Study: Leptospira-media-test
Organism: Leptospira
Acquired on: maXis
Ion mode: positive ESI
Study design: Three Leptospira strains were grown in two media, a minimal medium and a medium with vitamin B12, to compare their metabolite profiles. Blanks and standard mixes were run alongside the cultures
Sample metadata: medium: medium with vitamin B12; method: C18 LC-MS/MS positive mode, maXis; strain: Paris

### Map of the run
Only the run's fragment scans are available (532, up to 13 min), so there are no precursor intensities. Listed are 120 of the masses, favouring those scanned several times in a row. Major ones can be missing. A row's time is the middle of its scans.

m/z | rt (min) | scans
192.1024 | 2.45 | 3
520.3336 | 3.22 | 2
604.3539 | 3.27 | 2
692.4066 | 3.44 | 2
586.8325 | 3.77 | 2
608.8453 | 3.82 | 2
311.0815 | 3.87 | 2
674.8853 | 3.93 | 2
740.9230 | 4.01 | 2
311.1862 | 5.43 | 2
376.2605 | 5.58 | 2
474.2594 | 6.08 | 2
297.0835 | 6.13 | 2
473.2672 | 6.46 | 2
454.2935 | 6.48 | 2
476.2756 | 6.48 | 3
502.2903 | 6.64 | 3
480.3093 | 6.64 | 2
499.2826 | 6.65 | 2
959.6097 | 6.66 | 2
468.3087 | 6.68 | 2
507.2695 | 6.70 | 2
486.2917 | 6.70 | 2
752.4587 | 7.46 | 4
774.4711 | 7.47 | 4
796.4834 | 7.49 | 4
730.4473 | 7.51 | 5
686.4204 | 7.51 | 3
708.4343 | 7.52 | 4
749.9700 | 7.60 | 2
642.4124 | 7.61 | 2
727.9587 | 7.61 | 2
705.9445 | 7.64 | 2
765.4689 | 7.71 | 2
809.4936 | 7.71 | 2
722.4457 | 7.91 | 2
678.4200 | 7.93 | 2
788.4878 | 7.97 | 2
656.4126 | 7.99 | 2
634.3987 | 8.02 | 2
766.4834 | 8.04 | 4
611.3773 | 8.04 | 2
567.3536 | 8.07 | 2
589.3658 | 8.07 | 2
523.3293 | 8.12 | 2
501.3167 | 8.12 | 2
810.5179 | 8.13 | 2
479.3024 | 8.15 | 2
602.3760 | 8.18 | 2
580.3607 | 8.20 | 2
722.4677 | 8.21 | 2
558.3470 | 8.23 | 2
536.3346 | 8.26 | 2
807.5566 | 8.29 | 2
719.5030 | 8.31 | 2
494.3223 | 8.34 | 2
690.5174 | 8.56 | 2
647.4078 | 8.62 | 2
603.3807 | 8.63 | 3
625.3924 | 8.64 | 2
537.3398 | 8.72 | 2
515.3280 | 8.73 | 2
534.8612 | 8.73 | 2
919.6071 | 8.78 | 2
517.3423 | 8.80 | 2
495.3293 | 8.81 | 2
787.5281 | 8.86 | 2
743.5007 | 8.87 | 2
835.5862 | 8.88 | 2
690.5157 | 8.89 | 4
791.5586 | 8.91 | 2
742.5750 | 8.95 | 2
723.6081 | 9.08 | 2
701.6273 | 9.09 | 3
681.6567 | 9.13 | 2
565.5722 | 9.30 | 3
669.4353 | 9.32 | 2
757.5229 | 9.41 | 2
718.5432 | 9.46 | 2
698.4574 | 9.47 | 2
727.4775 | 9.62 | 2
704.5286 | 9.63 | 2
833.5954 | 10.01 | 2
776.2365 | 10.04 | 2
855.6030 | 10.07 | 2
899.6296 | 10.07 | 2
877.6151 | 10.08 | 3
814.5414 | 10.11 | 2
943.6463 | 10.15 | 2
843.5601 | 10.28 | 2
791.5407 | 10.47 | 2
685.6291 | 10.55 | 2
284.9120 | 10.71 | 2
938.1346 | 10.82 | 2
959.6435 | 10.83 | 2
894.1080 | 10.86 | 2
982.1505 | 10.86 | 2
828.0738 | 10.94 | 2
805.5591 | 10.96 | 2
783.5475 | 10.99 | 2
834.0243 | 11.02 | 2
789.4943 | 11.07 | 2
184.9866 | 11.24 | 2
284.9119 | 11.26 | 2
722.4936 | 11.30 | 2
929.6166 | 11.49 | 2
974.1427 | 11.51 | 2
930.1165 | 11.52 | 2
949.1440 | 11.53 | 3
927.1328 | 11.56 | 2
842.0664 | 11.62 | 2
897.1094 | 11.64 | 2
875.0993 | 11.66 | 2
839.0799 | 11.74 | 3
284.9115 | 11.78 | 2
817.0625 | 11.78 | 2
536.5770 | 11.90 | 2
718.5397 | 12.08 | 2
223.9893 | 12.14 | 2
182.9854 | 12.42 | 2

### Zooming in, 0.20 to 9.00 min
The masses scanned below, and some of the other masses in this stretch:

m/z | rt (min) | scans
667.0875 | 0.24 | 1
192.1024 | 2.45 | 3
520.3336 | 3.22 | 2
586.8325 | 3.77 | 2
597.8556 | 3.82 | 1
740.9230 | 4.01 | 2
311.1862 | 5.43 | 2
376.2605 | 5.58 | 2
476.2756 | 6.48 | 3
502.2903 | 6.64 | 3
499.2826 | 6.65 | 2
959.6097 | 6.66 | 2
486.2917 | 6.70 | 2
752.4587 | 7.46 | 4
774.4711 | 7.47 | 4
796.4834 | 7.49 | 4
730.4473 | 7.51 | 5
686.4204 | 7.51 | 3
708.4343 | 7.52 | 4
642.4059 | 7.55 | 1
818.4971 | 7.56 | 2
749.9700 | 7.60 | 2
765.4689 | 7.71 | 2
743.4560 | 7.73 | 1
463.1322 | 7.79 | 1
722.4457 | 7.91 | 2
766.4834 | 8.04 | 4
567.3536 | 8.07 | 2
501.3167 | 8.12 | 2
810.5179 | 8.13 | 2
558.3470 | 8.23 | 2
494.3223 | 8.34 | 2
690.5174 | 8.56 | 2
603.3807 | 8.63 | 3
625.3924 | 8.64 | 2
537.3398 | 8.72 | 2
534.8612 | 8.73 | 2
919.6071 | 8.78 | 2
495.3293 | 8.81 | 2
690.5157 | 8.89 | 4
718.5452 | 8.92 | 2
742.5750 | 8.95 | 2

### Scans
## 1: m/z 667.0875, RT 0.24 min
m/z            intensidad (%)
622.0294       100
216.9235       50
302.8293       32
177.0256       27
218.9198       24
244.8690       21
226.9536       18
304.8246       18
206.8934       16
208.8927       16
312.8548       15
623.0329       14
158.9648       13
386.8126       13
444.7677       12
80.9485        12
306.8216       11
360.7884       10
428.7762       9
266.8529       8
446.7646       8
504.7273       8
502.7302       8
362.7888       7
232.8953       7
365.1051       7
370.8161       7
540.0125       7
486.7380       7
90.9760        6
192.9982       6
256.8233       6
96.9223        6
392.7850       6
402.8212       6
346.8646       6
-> Likely inorganic or metal-containing ion. Estimated probability 0.65.

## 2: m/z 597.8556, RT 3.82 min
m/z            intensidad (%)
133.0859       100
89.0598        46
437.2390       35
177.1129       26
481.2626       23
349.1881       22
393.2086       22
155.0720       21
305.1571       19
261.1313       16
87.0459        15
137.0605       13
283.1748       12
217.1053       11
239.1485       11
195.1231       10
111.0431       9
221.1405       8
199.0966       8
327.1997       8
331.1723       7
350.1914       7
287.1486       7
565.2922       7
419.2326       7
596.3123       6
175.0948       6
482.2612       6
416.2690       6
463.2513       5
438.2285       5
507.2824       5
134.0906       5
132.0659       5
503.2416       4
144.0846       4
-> By mass alone: 137.0605 C8H9O2+, 89.0598 C4H9O2+.

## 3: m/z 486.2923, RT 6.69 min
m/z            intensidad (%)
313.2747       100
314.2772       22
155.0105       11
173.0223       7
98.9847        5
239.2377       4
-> Tentatively the lipid LPG 16:0 (C22H45O9P, [M+H]+). What was isolated is the M+1 isotope of that ion. Estimated probability 0.61.

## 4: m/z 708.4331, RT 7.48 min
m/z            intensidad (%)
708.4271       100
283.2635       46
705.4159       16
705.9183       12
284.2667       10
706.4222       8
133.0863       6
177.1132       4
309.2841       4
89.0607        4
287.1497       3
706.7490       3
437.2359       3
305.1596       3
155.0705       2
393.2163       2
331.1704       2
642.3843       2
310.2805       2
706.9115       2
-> By mass alone: 155.0705 C8H11O3+.

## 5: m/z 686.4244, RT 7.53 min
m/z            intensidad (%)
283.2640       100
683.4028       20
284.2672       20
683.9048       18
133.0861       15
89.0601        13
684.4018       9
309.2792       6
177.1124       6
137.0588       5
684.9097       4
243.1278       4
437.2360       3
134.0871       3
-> By mass alone: 89.0601 C4H9O2+.

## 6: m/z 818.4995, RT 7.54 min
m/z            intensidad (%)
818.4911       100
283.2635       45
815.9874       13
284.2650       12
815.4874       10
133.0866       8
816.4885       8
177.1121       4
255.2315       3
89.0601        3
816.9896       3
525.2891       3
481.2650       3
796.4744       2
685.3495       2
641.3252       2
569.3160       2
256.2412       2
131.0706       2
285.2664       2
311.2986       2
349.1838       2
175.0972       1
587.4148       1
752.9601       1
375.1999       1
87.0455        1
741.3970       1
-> By mass alone: 89.0601 C4H9O2+.

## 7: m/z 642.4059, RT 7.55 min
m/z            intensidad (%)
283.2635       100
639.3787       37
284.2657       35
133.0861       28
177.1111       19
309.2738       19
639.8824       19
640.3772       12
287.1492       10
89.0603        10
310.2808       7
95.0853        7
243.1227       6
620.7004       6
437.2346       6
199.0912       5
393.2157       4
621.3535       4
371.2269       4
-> By mass alone: 95.0853 C7H11+, 89.0603 C4H9O2+.

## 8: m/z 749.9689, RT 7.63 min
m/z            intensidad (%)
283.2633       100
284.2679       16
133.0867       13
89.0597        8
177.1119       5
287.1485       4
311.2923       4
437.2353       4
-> By mass alone: 89.0597 C4H9O2+.

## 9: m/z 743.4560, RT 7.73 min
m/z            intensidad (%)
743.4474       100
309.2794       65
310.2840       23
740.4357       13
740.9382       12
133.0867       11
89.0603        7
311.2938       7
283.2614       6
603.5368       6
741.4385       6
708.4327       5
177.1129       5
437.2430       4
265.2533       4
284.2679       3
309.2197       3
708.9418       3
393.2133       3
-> By mass alone: 89.0603 C4H9O2+.

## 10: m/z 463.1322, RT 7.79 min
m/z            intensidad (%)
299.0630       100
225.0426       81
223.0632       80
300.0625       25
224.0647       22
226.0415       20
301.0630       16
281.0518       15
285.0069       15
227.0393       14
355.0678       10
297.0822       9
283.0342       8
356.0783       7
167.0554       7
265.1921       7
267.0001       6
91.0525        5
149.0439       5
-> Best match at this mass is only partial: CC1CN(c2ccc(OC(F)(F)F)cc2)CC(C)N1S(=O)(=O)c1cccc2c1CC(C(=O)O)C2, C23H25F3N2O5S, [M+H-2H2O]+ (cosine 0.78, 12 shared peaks).

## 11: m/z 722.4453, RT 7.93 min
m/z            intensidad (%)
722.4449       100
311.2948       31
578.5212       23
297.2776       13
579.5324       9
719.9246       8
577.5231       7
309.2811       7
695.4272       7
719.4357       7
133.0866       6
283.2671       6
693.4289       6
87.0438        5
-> By mass alone: 87.0438 C4H7O2+.

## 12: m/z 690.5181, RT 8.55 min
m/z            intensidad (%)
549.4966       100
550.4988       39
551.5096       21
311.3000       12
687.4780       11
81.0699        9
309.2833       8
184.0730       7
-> Mass differences fit C2H8NO4P to 549.4966. By mass alone: 81.0699 C6H9+.

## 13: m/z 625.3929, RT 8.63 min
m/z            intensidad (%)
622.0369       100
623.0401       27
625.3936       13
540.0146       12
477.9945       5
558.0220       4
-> Best ion formula, uncertain: C34H57O10+. This spectrum alone may not be enough to confirm it. Some main peaks are unassigned, so the spectrum may be mixed.

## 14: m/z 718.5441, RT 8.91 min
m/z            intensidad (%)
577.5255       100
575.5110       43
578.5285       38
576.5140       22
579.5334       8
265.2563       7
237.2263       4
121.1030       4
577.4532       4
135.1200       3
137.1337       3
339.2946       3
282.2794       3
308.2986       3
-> Ion formula C39H77NO8P+; adduct and structure open.

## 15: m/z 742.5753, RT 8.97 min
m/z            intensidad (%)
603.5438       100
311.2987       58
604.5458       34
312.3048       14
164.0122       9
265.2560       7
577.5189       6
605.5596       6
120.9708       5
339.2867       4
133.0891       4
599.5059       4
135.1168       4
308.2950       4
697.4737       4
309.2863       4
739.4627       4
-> Best ion formula, uncertain: C42H81NO7P+. This spectrum alone may not be enough to confirm it.

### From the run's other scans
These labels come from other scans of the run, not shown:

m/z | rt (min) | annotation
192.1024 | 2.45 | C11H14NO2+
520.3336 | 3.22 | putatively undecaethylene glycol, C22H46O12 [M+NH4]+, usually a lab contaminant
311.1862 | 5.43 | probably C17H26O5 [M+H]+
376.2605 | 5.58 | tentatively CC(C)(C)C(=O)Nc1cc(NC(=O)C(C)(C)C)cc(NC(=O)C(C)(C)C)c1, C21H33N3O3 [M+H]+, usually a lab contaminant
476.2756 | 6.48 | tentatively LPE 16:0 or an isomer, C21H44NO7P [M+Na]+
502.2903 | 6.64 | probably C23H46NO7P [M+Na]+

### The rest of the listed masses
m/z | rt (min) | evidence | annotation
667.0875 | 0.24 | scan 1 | probably an inorganic or metal-containing ion
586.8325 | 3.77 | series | likely an ethoxylated polymer, in a series 44.026 Da apart in neutral mass
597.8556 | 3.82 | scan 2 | unknown
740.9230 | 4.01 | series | likely an ethoxylated polymer, in a series 44.026 Da apart in neutral mass
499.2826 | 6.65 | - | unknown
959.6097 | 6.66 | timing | probably [2M+H]+ of the molecule that gives 502.2903 (C23H46NO7P)
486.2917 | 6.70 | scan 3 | perhaps an isotope peak of C22H46O9P+
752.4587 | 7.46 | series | likely an ethoxylated polymer, in a series 44.026 Da apart in neutral mass
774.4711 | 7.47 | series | likely an ethoxylated polymer, in a series 44.026 Da apart in neutral mass
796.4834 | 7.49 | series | likely an ethoxylated polymer, in a series 44.026 Da apart in neutral mass
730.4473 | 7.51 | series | likely an ethoxylated polymer, in a series 44.026 Da apart in neutral mass
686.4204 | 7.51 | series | likely an ethoxylated polymer, in a series 44.026 Da apart in neutral mass
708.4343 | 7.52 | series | likely an ethoxylated polymer, in a series 44.026 Da apart in neutral mass
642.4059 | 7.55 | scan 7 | unknown
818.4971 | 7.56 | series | likely an ethoxylated polymer, in a series 44.026 Da apart in neutral mass
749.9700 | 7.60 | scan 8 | unknown
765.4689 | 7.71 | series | likely an ethoxylated polymer, in a series 44.026 Da apart in neutral mass
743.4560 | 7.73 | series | likely an ethoxylated polymer, in a series 44.026 Da apart in neutral mass
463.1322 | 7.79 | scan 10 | unknown
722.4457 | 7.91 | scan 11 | unknown
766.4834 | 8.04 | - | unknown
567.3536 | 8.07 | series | likely an ethoxylated polymer, in a series 44.026 Da apart in neutral mass
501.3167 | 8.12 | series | likely an ethoxylated polymer, in a series 44.026 Da apart in neutral mass
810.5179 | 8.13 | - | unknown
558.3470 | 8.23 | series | likely an ethoxylated polymer, in a series 44.026 Da apart in neutral mass
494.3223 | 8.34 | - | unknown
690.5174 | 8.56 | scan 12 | unknown
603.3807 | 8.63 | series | likely an ethoxylated polymer, in a series 44.026 Da apart in neutral mass
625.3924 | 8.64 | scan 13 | tentatively C34H57O10+ (the spectrum may be mixed), in a PEG-type series, so probably a contaminant
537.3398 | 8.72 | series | likely an ethoxylated polymer, in a series 44.026 Da apart in neutral mass
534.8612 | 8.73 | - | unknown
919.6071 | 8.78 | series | likely an ethoxylated polymer, in a series 44.026 Da apart in neutral mass
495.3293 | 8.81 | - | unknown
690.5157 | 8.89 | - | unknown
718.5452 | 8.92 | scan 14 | probably C39H77NO8P+
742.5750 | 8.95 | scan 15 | tentatively C42H81NO7P+

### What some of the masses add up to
- At 6.64 min, 2 masses probably come from one molecule, C23H46NO7P: 502.2903 [M+Na]+ and 959.6097 [2M+H]+.